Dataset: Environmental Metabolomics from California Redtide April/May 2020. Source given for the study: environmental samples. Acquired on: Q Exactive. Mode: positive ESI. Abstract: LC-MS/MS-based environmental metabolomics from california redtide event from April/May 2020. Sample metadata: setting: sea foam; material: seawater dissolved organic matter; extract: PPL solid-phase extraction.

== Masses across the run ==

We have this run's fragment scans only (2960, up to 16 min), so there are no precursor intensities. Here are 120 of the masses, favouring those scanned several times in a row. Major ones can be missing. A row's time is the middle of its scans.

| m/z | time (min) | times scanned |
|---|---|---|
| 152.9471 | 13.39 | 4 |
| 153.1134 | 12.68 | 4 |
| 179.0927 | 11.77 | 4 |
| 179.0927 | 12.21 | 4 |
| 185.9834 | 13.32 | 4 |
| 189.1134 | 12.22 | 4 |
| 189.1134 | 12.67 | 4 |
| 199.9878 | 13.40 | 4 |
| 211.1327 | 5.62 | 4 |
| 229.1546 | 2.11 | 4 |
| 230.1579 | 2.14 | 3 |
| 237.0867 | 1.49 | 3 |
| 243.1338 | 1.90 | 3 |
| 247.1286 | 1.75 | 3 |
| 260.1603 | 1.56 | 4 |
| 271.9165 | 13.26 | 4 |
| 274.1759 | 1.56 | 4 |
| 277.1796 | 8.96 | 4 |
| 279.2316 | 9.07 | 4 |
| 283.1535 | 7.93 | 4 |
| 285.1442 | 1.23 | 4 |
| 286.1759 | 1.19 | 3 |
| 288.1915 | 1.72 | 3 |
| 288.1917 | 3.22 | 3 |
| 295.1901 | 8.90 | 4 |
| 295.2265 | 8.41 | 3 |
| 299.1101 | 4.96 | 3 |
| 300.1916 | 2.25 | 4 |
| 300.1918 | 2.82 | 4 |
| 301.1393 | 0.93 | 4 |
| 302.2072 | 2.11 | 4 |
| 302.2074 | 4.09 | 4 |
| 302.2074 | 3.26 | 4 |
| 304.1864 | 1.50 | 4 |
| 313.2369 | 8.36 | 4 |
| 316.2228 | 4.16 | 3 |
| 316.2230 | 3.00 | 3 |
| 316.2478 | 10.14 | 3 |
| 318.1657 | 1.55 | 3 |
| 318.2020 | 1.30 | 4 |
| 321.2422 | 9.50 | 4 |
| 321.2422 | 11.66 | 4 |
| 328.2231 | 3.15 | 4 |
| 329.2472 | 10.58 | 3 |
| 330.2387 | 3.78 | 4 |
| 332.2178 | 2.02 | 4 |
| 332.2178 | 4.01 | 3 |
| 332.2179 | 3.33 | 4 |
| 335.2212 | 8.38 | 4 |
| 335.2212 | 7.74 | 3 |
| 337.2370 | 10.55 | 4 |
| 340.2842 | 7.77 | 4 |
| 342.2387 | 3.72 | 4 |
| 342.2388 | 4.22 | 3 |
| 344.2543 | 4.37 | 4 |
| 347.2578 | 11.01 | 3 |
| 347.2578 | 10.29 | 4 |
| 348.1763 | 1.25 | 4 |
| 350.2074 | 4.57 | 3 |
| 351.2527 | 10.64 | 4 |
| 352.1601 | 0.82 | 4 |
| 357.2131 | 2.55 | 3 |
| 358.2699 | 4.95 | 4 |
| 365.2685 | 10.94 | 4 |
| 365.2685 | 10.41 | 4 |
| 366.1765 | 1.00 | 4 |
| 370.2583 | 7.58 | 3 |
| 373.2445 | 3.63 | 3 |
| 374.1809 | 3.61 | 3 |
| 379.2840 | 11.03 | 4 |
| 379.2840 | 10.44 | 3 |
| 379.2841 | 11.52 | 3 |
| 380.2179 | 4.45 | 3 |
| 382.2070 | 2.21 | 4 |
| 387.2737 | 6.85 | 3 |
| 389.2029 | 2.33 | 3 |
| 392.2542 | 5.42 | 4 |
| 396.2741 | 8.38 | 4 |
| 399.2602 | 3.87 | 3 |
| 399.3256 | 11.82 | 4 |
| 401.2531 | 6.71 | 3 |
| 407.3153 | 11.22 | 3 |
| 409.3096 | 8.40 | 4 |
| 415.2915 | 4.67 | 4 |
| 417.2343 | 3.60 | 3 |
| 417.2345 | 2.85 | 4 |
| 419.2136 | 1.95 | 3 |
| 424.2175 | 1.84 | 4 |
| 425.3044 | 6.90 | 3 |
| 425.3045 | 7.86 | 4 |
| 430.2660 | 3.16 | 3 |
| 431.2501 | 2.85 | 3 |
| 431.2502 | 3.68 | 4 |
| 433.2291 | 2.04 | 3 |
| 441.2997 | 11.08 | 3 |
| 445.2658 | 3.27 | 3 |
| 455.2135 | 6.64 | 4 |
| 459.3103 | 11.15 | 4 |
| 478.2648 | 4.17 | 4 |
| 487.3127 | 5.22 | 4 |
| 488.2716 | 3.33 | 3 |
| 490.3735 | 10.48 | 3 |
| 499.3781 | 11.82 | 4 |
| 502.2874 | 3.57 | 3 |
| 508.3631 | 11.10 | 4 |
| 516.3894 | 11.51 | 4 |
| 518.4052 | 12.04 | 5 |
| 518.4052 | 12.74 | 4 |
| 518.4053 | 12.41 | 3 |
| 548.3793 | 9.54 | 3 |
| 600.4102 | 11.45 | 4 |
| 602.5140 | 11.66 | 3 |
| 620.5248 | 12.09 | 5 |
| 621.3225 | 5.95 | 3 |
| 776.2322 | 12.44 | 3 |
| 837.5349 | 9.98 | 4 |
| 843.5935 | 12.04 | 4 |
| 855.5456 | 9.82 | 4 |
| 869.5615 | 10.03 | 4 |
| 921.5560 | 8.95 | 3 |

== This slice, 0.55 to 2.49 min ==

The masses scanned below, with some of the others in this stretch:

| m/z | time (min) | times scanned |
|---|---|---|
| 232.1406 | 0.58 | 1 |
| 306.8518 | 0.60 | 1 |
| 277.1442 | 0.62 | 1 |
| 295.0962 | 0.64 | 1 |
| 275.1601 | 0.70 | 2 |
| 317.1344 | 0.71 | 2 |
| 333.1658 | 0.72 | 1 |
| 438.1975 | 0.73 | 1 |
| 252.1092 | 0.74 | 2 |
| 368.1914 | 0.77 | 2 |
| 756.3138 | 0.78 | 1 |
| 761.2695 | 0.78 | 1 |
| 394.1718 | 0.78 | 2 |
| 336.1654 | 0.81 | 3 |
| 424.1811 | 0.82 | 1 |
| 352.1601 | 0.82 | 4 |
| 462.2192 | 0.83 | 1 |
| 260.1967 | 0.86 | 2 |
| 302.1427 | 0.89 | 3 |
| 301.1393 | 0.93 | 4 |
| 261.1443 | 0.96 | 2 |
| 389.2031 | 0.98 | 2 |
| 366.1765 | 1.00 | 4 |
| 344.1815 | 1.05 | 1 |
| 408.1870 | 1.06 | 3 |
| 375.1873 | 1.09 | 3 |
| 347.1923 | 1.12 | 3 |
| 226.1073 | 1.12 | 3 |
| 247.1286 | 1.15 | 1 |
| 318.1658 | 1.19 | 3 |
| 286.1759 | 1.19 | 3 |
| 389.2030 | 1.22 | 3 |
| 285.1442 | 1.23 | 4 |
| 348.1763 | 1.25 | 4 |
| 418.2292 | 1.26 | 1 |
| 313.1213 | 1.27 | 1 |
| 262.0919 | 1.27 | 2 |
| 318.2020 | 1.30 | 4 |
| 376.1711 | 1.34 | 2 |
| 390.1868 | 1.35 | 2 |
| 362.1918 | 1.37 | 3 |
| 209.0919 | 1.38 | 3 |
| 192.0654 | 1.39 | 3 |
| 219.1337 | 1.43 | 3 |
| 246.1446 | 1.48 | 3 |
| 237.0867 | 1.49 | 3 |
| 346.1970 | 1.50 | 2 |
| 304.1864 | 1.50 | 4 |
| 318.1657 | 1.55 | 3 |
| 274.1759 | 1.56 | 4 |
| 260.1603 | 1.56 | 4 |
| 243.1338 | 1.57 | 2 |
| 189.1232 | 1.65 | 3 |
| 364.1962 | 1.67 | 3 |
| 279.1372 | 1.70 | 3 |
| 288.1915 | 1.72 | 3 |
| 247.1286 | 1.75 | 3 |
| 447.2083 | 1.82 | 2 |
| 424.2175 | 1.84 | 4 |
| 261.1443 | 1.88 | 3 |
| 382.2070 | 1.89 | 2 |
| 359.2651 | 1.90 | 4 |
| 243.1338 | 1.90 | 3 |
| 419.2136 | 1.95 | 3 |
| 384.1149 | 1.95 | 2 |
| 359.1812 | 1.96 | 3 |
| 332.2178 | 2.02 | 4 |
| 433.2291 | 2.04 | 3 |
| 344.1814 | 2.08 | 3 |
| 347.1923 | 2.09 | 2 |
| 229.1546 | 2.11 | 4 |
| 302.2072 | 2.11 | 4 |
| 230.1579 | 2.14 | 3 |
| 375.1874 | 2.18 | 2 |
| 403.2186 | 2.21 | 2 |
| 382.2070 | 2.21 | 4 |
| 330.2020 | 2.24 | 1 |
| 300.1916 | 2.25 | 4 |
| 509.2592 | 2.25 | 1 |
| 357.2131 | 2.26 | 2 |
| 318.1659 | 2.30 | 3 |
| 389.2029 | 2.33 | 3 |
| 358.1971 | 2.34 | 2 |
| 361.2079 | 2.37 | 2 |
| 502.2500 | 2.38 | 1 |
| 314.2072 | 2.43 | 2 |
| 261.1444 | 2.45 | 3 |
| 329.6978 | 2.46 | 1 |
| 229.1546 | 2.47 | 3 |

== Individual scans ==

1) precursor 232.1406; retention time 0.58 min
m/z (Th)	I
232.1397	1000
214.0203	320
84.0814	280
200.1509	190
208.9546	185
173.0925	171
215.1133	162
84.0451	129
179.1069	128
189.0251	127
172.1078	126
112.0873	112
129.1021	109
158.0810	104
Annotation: Best ion formula, uncertain: C8H18N5O3+.

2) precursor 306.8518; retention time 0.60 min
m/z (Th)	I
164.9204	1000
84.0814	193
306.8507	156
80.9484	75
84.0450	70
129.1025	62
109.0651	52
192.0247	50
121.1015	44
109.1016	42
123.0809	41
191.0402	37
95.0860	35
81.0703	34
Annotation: Low-mass fragments fit 84.0814 C5H10N+, 84.0450 C4H6NO+. Commonly read as 84.0814 (lysine or pipecolate immonium), though other structures fit.

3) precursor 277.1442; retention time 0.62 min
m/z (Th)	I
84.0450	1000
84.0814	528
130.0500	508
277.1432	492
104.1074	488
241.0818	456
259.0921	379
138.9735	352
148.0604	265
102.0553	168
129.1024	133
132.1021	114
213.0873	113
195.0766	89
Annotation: Low-mass fragments fit 132.1021 C6H14NO2+, 129.1024 C6H13N2O+, 104.1074 C5H14NO+, 102.0553 C4H8NO2+, 84.0814 C5H10N+, 84.0450 C4H6NO+. Commonly read as 104.1074 (choline), 84.0814 (lysine or pipecolate immonium), 84.0450 (glutamate or glutamine fragment), though other structures fit.

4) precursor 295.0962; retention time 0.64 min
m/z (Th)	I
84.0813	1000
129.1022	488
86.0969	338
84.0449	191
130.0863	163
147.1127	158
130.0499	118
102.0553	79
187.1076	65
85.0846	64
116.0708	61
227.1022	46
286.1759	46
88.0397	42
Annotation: Low-mass fragments fit 130.0863 C6H12NO2+, 130.0499 C5H8NO3+, 129.1022 C6H13N2O+, 116.0708 C5H10NO2+, 102.0553 C4H8NO2+, 86.0969 C5H12N+, 84.0813 C5H10N+, 84.0449 C4H6NO+. Commonly read as 86.0969 (leucine or isoleucine immonium), 84.0813 (lysine or pipecolate immonium), 84.0449 (glutamate or glutamine fragment), though other structures fit. Tentative formulas, best first: C10H19N2O6S+, score 0.11.

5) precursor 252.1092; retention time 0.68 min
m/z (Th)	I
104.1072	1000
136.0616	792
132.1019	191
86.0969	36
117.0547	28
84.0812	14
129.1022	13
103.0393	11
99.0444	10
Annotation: The ion is C10H14N5O3+.

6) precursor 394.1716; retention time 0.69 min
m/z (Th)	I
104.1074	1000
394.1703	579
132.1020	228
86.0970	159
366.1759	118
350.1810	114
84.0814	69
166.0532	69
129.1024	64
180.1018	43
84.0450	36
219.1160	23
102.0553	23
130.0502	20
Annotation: Low-mass fragments fit 132.1020 C6H14NO2+, 129.1024 C6H13N2O+, 104.1074 C5H14NO+, 86.0970 C5H12N+, 84.0814 C5H10N+. Commonly read as 104.1074 (choline), 86.0970 (leucine or isoleucine immonium), though other structures fit.

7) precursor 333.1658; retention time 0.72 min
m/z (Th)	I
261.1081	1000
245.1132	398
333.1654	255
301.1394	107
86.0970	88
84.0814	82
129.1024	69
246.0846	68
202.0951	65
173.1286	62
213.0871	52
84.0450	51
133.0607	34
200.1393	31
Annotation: Mass differences fit CH4O to 301.1394. Low-mass fragments fit 173.1286 C8H17N2O2+, 129.1024 C6H13N2O+, 86.0970 C5H12N+, 84.0814 C5H10N+, 84.0450 C4H6NO+. Tentative formulas, best first: C14H25N2O7+, score 0.27.

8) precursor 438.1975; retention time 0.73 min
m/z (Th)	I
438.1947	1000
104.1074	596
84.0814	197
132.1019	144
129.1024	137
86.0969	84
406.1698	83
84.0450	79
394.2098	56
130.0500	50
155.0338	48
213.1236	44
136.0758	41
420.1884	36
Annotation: Low-mass fragments fit 136.0758 C8H10NO+, 132.1019 C6H14NO2+, 130.0500 C5H8NO3+, 129.1024 C6H13N2O+, 104.1074 C5H14NO+, 86.0969 C5H12N+, 84.0814 C5H10N+, 84.0450 C4H6NO+. Commonly read as 104.1074 (choline), 84.0814 (lysine or pipecolate immonium), though other structures fit. Tentative formulas, best first: C19H28N5O7+, score 0.29.

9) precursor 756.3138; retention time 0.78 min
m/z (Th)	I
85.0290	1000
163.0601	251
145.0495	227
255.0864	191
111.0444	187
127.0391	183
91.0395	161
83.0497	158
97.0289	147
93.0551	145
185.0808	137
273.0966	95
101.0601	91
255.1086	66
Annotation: Low-mass fragments fit 163.0601 C6H11O5+, 145.0495 C6H9O4+, 127.0391 C6H7O3+, 111.0444 C6H7O2+, 101.0601 C5H9O2+, 97.0289 C5H5O2+, 93.0551 C3H9O3+, 91.0395 C3H7O3+, 85.0290 C4H5O2+, 83.0497 C5H7O+. Commonly read as 163.0601 (hexose oxonium), though other structures fit.

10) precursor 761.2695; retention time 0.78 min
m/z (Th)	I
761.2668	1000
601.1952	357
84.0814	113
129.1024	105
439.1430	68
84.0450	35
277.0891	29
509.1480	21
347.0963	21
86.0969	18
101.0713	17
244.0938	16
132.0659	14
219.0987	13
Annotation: Low-mass fragments fit 129.1024 C6H13N2O+, 84.0814 C5H10N+, 84.0450 C4H6NO+. Commonly read as 84.0814 (lysine or pipecolate immonium), though other structures fit.

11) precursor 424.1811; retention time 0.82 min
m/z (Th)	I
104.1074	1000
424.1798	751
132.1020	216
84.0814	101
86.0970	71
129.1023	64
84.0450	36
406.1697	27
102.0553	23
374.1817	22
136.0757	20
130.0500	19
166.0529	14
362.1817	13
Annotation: Low-mass fragments fit 132.1020 C6H14NO2+, 129.1023 C6H13N2O+, 104.1074 C5H14NO+, 86.0970 C5H12N+, 84.0814 C5H10N+. Commonly read as 104.1074 (choline), though other structures fit.

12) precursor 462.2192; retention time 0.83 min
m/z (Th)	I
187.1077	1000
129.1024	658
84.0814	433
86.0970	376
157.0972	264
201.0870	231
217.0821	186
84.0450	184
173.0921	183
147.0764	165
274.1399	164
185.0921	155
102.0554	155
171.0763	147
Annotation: Low-mass fragments fit 173.0921 C7H13N2O3+, 171.0763 C7H11N2O3+, 157.0972 C7H13N2O2+, 147.0764 C5H11N2O3+, 129.1024 C6H13N2O+, 102.0554 C4H8NO2+, 86.0970 C5H12N+, 84.0814 C5H10N+, 84.0450 C4H6NO+. Commonly read as 86.0970 (leucine or isoleucine immonium), 84.0814 (lysine or pipecolate immonium), 84.0450 (glutamate or glutamine fragment), though other structures fit. Tentative formulas, best first: C18H32N5O9+, score 0.19.

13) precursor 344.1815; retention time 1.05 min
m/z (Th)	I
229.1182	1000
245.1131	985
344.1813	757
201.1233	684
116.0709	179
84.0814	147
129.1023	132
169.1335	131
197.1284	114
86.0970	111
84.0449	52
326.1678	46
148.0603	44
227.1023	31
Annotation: Tentatively Val-Glu-Pro, CC(C)C(N)C(=O)NC(CCC(=O)O)C(=O)N1CCCC1C(=O)O or a related isomer (C15H25N3O6, [M+H]+).
Assigned peaks: 344.1813 = C15H26N3O6+ (precursor) | 245.1131 = C10H17N2O5+ (loss of C5H9NO) | 229.1182 = C10H17N2O4+ | 201.1233 = C9H17N2O3+ | 197.1284 = C10H17N2O2+ | 169.1335 = C9H17N2O+ | 148.0603 = C5H10NO4+ | 129.1023 = C6H13N2O+ | 116.0709 = C5H10NO2+ | 86.0970 = C5H12N+ | 84.0814 = C5H10N+ | 84.0449 = C4H6NO+
Candidates for C15H25N3O6 [M+H]+, with the chance of each: Val-Glu-Pro, CC(C)C(N)C(=O)NC(CCC(=O)O)C(=O)N1CCCC1C(=O)O (0.26) | not listed (0.74)

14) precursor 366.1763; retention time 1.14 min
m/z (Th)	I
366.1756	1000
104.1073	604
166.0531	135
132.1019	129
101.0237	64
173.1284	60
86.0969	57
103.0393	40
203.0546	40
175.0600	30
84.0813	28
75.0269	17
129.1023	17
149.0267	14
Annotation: Best ion formula, uncertain: C15H28NO9+. This scan alone may not settle the call.
Assigned peaks: 366.1756 = C15H28NO9+ (precursor) | 203.0546 = C8H11O6+ | 175.0600 = C7H11O5+ | 132.1019 = C6H14NO2+ | 104.1073 = C5H14NO+ | 103.0393 = C4H7O3+ | 101.0237 = C4H5O3+ | 86.0969 = C5H12N+ | 84.0813 = C5H10N+

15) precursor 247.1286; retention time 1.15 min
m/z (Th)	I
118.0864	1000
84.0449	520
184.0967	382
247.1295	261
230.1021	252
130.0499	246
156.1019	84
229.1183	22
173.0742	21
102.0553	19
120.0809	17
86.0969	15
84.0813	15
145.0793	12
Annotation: [M+H]+ of C10H18N2O5, probably gamma-glutamylvaline, CC(C)C(NC(=O)CCC(N)C(=O)O)C(=O)O. Likely class: Carboxylic acids and derivatives.
Assigned peaks: 247.1295 = C10H19N2O5+ (precursor) | 230.1021 = C10H16NO5+ (loss of NH3) | 184.0967 = C9H14NO3+ (loss of CH5NO2) | 156.1019 = C8H14NO2+ (loss of C2H5NO3) | 130.0499 = C5H8NO3+ (*C(=O)CCC(N)C(=O)O) | 118.0864 = C5H12NO2+ (*NC(C(=O)O)C(C)C) | 84.0449 = C4H6NO+
Candidates for C10H18N2O5 [M+H]+, with the chance of each: gamma-glutamylvaline, CC(C)C(NC(=O)CCC(N)C(=O)O)C(=O)O (0.72) | 2-amino-5-[[(1S)-1-carboxybutyl]amino]-5-oxopentanoic acid, CCCC(NC(=O)CCC(N)C(=O)O)C(=O)O (0.08) | not listed (0.20)

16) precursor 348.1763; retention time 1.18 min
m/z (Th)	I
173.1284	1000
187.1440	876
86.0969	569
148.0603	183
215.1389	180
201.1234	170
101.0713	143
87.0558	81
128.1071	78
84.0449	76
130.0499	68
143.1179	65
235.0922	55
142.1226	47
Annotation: C14H26N3O7+; most likely C14H25N3O7 as [M+H]+. No structure assigned. Likely class: Polypeptides.
Assigned peaks: 235.0922 = C8H15N2O6+ | 215.1389 = C10H19N2O3+ | 201.1234 = C9H17N2O3+ | 187.1440 = C9H19N2O2+ | 173.1284 = C8H17N2O2+ | 148.0603 = C5H10NO4+ | 143.1179 = C7H15N2O+ | 142.1226 = C8H16NO+ | 130.0499 = C5H8NO3+ | 128.1071 = C7H14NO+ | 101.0713 = C4H9N2O+ | 87.0558 = C3H7N2O+ | 86.0969 = C5H12N+ | 84.0449 = C4H6NO+
Candidates for C14H25N3O7 [M+H]+, with the chance of each: Leu-Ser-Glu, CC(C)CC(N)C(=O)NC(CO)C(=O)NC(CCC(=O)O)C(=O)O (0.17) | not listed (0.83)

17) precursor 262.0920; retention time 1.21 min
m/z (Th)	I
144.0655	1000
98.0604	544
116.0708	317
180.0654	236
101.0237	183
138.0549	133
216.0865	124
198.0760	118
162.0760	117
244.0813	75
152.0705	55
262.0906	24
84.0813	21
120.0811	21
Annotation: [M+H]+ of C10H15NO7, probably 2-(3-carboxypropanoylamino)hexanedioic acid, O=C(O)CCCC(NC(=O)CCC(=O)O)C(=O)O. Likely class: Carboxylic acids and derivatives.
Assigned peaks: 262.0906 = C10H16NO7+ (precursor) | 244.0813 = C10H14NO6+ (loss of H2O) | 216.0865 = C9H14NO5+ (loss of CH2O2) | 198.0760 = C9H12NO4+ (loss of CH2O2 + H2O) | 180.0654 = C9H10NO3+ | 162.0760 = C6H12NO4+ (*NC(CCCC(=O)O)C(=O)O) | 152.0705 = C8H10NO2+ | 144.0655 = C6H10NO3+ | 138.0549 = C7H8NO2+ | 116.0708 = C5H10NO2+ | 101.0237 = C4H5O3+ (*C(=O)CCC(=O)O) | 98.0604 = C5H8NO+
Candidates for C10H15NO7 [M+H]+, with the chance of each: 2-(3-carboxypropanoylamino)hexanedioic acid, O=C(O)CCCC(NC(=O)CCC(=O)O)C(=O)O (0.74) | not listed (0.26)

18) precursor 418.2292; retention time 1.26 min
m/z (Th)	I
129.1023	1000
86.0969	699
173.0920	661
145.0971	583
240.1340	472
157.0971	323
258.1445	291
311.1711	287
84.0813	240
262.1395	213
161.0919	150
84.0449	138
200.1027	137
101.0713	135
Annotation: Best ion formula, uncertain: C17H32N5O7+.
Assigned peaks: 311.1711 = C14H23N4O4+ | 262.1395 = C10H20N3O5+ | 258.1445 = C11H20N3O4+ | 240.1340 = C11H18N3O3+ | 200.1027 = C8H14N3O3+ | 173.0920 = C7H13N2O3+ | 161.0919 = C6H13N2O3+ | 157.0971 = C7H13N2O2+ | 129.1023 = C6H13N2O+ | 101.0713 = C4H9N2O+ | 86.0969 = C5H12N+ | 84.0813 = C5H10N+ | 84.0449 = C4H6NO+

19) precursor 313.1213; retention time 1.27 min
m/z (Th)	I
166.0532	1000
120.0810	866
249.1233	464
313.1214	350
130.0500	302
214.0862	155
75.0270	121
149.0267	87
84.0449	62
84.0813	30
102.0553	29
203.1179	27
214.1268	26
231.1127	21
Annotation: Tentatively CS(=O)CCC(NC(=O)C(N)Cc1ccccc1)C(=O)O or a related isomer (C14H20N2O4S, [M+H]+). Likely class: Carboxylic acids and derivatives.
Assigned peaks: 313.1214 = C14H21N2O4S+ (precursor) | 249.1233 = C13H17N2O3+ (loss of CH4OS) | 214.0862 = C13H12NO2+ | 166.0532 = C5H12NO3S+ | 149.0267 = C5H9O3S+ | 130.0500 = C5H8NO3+ | 120.0810 = C8H10N+ | 84.0449 = C4H6NO+ | 75.0270 = C3H7S+

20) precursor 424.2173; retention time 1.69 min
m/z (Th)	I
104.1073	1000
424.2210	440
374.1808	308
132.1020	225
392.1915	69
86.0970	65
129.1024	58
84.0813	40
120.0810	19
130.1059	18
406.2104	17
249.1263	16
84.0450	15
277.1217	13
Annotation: Low-mass fragments fit 132.1020 C6H14NO2+, 129.1024 C6H13N2O+, 104.1073 C5H14NO+, 86.0970 C5H12N+. Commonly read as 104.1073 (choline), though other structures fit.

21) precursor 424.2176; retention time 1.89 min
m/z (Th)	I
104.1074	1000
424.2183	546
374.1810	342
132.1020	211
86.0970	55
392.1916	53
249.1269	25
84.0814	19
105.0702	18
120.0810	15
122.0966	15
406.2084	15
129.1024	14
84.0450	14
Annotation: Precursor ion composition C18H34NO10+; no structure assigned.
Assigned peaks: 424.2183 = C18H34NO10+ (precursor) | 392.1916 = C17H30NO9+ (loss of CH4O) | 374.1810 = C17H28NO8+ | 132.1020 = C6H14NO2+ | 104.1074 = C5H14NO+ | 86.0970 = C5H12N+

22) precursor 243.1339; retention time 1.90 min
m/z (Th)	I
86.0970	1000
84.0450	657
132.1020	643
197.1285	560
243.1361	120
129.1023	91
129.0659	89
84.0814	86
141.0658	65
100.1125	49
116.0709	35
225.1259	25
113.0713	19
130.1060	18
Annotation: Level 3: related to the [M+H]+ ion of Pyroglutamylvaline, CC(C)C(NC(=O)C1CCC(=O)N1)C(=O)O, with +CH2 (+14.0157 Da). Formula C11H18N2O4, [M+H]+. Probably one more CH2 (methylated form or homolog); the site is not known. The link is tentative.
Assigned peaks: 243.1361 = C11H19N2O4+ (precursor) | 197.1285 = C10H17N2O2+ (loss of CH2O2) | 132.1020 = C6H14NO2+ | 129.0659 = C5H9N2O2+ | 116.0709 = C5H10NO2+ | 100.1125 = C6H14N+ | 86.0970 = C5H12N+ | 84.0814 = C5H10N+ | 84.0450 = C4H6NO+

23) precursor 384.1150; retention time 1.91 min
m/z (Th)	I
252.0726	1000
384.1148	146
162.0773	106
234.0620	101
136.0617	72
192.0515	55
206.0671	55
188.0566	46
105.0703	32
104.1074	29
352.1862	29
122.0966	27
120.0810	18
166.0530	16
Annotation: [M+H]+ of S-N6-succinyladenosine (C14H17N5O8); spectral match. n1(C2OC(CO)C(O)C2O)cnc2c(NC(CC(=O)O)C(=O)O)ncnc21. Belongs to Nucleosides, nucleotides, and analogues > Purine nucleosides.
Assigned peaks: 384.1148 = C14H18N5O8+ (precursor) | 252.0726 = C9H10N5O4+ (*n1cnc2c(NC(CC(=O)O)C(=O)O)ncnc21) | 188.0566 = C8H6N5O+ | 162.0773 = C7H8N5+ | 136.0617 = C5H6N5+ protonated adenine

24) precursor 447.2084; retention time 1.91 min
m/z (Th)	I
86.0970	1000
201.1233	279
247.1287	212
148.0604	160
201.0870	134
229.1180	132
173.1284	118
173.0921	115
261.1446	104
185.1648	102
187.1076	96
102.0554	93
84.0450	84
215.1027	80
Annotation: C18H31N4O9+; most likely C18H30N4O9 as [M+H]+. No structure assigned.
Assigned peaks: 261.1446 = C11H21N2O5+ | 247.1287 = C10H19N2O5+ | 229.1180 = C10H17N2O4+ | 215.1027 = C9H15N2O4+ | 201.1233 = C9H17N2O3+ | 201.0870 = C8H13N2O4+ | 187.1076 = C8H15N2O3+ | 185.1648 = C10H21N2O+ | 173.1284 = C8H17N2O2+ | 173.0921 = C7H13N2O3+ | 148.0604 = C5H10NO4+ | 102.0554 = C4H8NO2+ | 86.0970 = C5H12N+ | 84.0450 = C4H6NO+

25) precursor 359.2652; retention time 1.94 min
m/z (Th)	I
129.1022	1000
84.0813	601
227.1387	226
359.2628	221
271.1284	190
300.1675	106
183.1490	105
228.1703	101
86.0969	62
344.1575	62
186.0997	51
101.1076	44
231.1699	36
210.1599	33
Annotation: C17H35N4O4+; most likely C17H34N4O4 as [M+H]+. No structure assigned.
Assigned peaks: 359.2628 = C17H35N4O4+ (precursor) | 228.1703 = C11H22N3O2+ | 227.1387 = C11H19N2O3+ | 183.1490 = C10H19N2O+ | 129.1022 = C6H13N2O+ | 101.1076 = C5H13N2+ | 86.0969 = C5H12N+ | 84.0813 = C5H10N+

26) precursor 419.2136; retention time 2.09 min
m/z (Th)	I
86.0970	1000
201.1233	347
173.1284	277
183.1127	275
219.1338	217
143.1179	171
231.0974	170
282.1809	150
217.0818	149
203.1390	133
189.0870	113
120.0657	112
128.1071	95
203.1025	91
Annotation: C17H31N4O8+; most likely C17H30N4O8 as [M+H]+. No structure assigned.
Assigned peaks: 282.1809 = C14H24N3O3+ | 231.0974 = C9H15N2O5+ | 219.1338 = C9H19N2O4+ | 217.0818 = C8H13N2O5+ | 203.1390 = C9H19N2O3+ | 203.1025 = C8H15N2O4+ | 201.1233 = C9H17N2O3+ | 189.0870 = C7H13N2O4+ | 183.1127 = C9H15N2O2+ | 173.1284 = C8H17N2O2+ | 143.1179 = C7H15N2O+ | 128.1071 = C7H14NO+ | 120.0657 = C4H10NO3+ | 86.0970 = C5H12N+

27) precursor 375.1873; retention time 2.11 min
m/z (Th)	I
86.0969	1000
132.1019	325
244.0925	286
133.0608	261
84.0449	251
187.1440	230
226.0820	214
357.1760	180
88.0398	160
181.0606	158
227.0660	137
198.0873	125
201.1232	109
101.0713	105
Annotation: Tentatively Asp-Gln-Ile, CCC(C)C(NC(=O)C(CCC(N)=O)NC(=O)C(N)CC(=O)O)C(=O)O or a related isomer (C15H26N4O7, [M+H]+).
Assigned peaks: 357.1760 = C15H25N4O6+ (loss of H2O) | 244.0925 = C9H14N3O5+ | 227.0660 = C9H11N2O5+ | 226.0820 = C9H12N3O4+ | 201.1232 = C9H17N2O3+ | 198.0873 = C8H12N3O3+ | 187.1440 = C9H19N2O2+ | 181.0606 = C8H9N2O3+ | 133.0608 = C4H9N2O3+ | 132.1019 = C6H14NO2+ | 101.0713 = C4H9N2O+ | 88.0398 = C3H6NO2+ | 86.0969 = C5H12N+ | 84.0449 = C4H6NO+

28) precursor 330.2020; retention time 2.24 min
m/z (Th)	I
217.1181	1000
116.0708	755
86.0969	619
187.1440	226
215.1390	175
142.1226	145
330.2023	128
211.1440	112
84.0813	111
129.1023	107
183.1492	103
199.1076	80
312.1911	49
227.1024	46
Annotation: Tentatively Ile-Thr-Pro, CCC(C)C(N)C(=O)NC(C(=O)N1CCCC1C(=O)O)C(C)O or a related isomer (C15H27N3O5, [M+H]+). Likely class: Carboxylic acids and derivatives.
Assigned peaks: 330.2023 = C15H28N3O5+ (precursor) | 312.1911 = C15H26N3O4+ (loss of H2O) | 227.1024 = C10H15N2O4+ | 217.1181 = C9H17N2O4+ | 215.1390 = C10H19N2O3+ | 211.1440 = C11H19N2O2+ | 199.1076 = C9H15N2O3+ | 187.1440 = C9H19N2O2+ | 183.1492 = C10H19N2O+ | 142.1226 = C8H16NO+ | 129.1023 = C6H13N2O+ | 116.0708 = C5H10NO2+ | 86.0969 = C5H12N+ | 84.0813 = C5H10N+
Candidates for C15H27N3O5 [M+H]+, with the chance of each: Ile-Thr-Pro, CCC(C)C(N)C(=O)NC(C(=O)N1CCCC1C(=O)O)C(C)O (0.25) | Leu-Thr-Pro, CC(C)CC(N)C(=O)NC(C(=O)N1CCCC1C(=O)O)C(C)O (0.13) | not listed (0.62)

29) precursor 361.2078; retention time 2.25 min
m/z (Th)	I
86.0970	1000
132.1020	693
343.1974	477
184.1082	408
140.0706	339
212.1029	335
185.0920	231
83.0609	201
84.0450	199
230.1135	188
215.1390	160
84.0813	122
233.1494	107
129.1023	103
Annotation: C15H29N4O6+; most likely C15H28N4O6 as [M+H]+. No structure assigned. This scan alone may not settle the call.
Assigned peaks: 343.1974 = C15H27N4O5+ (loss of H2O) | 233.1494 = C10H21N2O4+ | 230.1135 = C9H16N3O4+ | 215.1390 = C10H19N2O3+ | 212.1029 = C9H14N3O3+ | 185.0920 = C8H13N2O3+ | 184.1082 = C8H14N3O2+ | 140.0706 = C7H10NO2+ | 132.1020 = C6H14NO2+ | 129.1023 = C6H13N2O+ | 86.0970 = C5H12N+ | 84.0813 = C5H10N+ | 84.0450 = C4H6NO+ | 83.0609 = C4H7N2+

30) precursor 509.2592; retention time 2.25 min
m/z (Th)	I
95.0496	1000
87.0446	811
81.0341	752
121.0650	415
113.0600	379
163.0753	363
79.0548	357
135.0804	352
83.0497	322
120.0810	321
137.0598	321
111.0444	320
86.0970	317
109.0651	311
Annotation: Low-mass fragments fit 135.0804 C9H11O+, 121.0650 C8H9O+, 120.0810 C8H10N+, 113.0600 C6H9O2+, 111.0444 C6H7O2+, 109.0651 C7H9O+, 95.0496 C6H7O+, 87.0446 C4H7O2+, 86.0970 C5H12N+, 83.0497 C5H7O+, 81.0341 C5H5O+, 79.0548 C6H7+. Commonly read as 120.0810 (phenylalanine immonium), 86.0970 (leucine or isoleucine immonium), though other structures fit.

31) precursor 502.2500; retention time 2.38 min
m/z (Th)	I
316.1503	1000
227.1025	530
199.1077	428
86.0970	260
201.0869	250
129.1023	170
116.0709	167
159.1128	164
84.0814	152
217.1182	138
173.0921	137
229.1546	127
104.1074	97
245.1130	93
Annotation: Best ion formula, uncertain: C21H36N5O9+.
Assigned peaks: 316.1503 = C13H22N3O6+ | 245.1130 = C10H17N2O5+ | 229.1546 = C11H21N2O3+ | 227.1025 = C10H15N2O4+ | 217.1182 = C9H17N2O4+ | 201.0869 = C8H13N2O4+ | 199.1077 = C9H15N2O3+ | 173.0921 = C7H13N2O3+ | 159.1128 = C7H15N2O2+ | 129.1023 = C6H13N2O+ | 116.0709 = C5H10NO2+ | 104.1074 = C5H14NO+ | 86.0970 = C5H12N+ | 84.0814 = C5H10N+

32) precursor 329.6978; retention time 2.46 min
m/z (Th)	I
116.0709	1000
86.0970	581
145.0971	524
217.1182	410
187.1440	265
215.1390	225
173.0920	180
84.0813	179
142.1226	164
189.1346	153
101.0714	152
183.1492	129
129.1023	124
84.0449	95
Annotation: Low-mass fragments fit 129.1023 C6H13N2O+, 116.0709 C5H10NO2+, 101.0714 C4H9N2O+, 86.0970 C5H12N+, 84.0813 C5H10N+, 84.0449 C4H6NO+. Commonly read as 86.0970 (leucine or isoleucine immonium), 84.0813 (lysine or pipecolate immonium), though other structures fit.

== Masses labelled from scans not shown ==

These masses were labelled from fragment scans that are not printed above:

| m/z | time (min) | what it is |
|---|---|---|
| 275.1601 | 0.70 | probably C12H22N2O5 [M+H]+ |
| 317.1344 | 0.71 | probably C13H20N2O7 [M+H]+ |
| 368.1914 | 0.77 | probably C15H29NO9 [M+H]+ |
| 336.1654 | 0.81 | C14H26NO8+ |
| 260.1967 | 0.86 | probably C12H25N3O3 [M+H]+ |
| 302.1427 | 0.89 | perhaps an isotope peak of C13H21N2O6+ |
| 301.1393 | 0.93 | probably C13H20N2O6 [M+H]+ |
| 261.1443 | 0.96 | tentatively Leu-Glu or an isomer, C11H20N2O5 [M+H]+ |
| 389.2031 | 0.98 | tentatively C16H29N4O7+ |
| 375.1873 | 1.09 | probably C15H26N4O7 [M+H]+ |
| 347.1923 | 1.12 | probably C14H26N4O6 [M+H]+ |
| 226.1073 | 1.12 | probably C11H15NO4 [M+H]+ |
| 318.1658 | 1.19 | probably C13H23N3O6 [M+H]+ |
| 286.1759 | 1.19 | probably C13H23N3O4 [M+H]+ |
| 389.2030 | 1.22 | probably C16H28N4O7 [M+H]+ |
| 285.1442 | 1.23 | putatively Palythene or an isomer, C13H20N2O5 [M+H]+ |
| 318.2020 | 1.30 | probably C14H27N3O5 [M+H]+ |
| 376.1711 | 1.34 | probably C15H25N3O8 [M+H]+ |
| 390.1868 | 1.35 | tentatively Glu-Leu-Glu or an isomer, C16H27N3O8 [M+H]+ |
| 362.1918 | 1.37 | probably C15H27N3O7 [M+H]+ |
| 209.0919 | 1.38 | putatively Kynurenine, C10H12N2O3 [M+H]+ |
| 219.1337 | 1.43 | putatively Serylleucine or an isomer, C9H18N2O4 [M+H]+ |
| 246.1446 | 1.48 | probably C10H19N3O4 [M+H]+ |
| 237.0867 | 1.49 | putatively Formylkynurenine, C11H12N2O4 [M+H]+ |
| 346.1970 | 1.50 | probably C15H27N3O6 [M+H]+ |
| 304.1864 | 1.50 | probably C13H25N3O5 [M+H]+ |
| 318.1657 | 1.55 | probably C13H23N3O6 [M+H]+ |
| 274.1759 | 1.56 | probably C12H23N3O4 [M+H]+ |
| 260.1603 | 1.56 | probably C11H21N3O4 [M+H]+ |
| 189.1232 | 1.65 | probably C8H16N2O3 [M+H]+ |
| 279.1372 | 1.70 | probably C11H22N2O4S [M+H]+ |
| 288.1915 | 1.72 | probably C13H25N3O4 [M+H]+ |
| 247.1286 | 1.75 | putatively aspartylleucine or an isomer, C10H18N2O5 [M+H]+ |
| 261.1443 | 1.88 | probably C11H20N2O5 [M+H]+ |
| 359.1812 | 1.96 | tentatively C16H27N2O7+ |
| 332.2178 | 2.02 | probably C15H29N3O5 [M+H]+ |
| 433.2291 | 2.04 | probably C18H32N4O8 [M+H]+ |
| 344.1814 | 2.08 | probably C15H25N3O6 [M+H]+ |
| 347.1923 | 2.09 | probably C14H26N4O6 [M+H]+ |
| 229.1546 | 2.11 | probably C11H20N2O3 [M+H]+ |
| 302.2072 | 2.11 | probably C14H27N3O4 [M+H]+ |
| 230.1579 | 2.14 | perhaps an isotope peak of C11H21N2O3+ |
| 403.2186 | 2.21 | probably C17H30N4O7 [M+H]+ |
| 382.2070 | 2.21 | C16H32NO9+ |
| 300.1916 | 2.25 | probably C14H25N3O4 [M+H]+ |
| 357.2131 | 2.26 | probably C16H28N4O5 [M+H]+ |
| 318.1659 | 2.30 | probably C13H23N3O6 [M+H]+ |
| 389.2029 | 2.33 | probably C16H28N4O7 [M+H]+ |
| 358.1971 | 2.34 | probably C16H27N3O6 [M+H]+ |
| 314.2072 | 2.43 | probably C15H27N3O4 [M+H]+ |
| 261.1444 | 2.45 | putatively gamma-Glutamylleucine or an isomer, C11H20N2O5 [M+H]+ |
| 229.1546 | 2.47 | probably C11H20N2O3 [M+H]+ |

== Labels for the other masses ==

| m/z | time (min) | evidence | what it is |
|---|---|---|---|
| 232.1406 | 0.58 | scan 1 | tentatively C8H18N5O3+ |
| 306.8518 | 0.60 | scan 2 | not assigned |
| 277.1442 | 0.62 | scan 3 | not assigned |
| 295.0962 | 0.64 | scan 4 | not assigned |
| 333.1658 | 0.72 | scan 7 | not assigned |
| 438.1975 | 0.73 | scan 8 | not assigned |
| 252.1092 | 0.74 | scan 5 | probably C10H14N5O3+ |
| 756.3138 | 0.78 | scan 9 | not assigned |
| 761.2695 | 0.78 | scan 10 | not assigned |
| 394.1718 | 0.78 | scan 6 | not assigned |
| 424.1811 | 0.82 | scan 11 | not assigned |
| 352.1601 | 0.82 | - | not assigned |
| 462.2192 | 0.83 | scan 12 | not assigned |
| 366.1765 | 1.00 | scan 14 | tentatively C15H28NO9+ |
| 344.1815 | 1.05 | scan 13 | tentatively Val-Glu-Pro or an isomer, C15H25N3O6 [M+H]+ |
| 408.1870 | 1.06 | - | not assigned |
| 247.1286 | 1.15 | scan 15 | likely gamma-glutamylvaline, C10H18N2O5 [M+H]+ |
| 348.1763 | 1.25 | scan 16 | probably C14H25N3O7 [M+H]+ |
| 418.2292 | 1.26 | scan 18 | tentatively C17H32N5O7+ |
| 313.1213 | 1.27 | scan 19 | tentatively CS(=O)CCC(NC(=O)C(N)Cc1ccccc1)C(=O)O or an isomer, C14H20N2O4S [M+H]+ |
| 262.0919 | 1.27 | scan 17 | likely 2-(3-carboxypropanoylamino)hexanedioic acid, C10H15NO7 [M+H]+ |
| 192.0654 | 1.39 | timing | probably [M+H-NH3]+ of the molecule that gives 209.0919 (putatively Kynurenine) |
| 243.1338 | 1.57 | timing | probably [M+H-NH3]+ of the molecule that gives 260.1603 (C11H21N3O4) |
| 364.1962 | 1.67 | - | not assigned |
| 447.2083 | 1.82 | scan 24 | probably C18H30N4O9 [M+H]+ |
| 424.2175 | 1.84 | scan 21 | C18H34NO10+ |
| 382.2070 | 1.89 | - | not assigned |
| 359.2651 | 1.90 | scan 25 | probably C17H34N4O4 [M+H]+ |
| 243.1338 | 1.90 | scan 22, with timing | probably [M+H-H2O]+ of the molecule that gives 261.1443 (C11H20N2O5) |
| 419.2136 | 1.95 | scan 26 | probably C17H30N4O8 [M+H]+ |
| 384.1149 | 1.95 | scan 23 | putatively S-N6-succinyladenosine, C14H17N5O8 [M+H]+ |
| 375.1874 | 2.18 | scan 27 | tentatively Asp-Gln-Ile or an isomer, C15H26N4O7 [M+H]+ |
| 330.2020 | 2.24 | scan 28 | tentatively Ile-Thr-Pro or an isomer, C15H27N3O5 [M+H]+ |
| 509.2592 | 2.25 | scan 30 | not assigned |
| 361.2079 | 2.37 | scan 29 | probably C15H28N4O6 [M+H]+ |
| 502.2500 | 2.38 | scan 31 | tentatively C21H36N5O9+ |
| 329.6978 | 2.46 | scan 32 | not assigned |

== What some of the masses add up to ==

- At 1.38 min, 2 masses probably come from one molecule, putatively Kynurenine (C10H12N2O3): 209.0919 [M+H]+ and 192.0654 [M+H-NH3]+.
- At 1.56 min, 2 masses probably come from one molecule, C11H21N3O4: 260.1603 [M+H]+ and 243.1338 [M+H-NH3]+.
- At 1.88 min, 2 masses probably come from one molecule, C11H20N2O5: 261.1443 [M+H]+ and 243.1338 [M+H-H2O]+.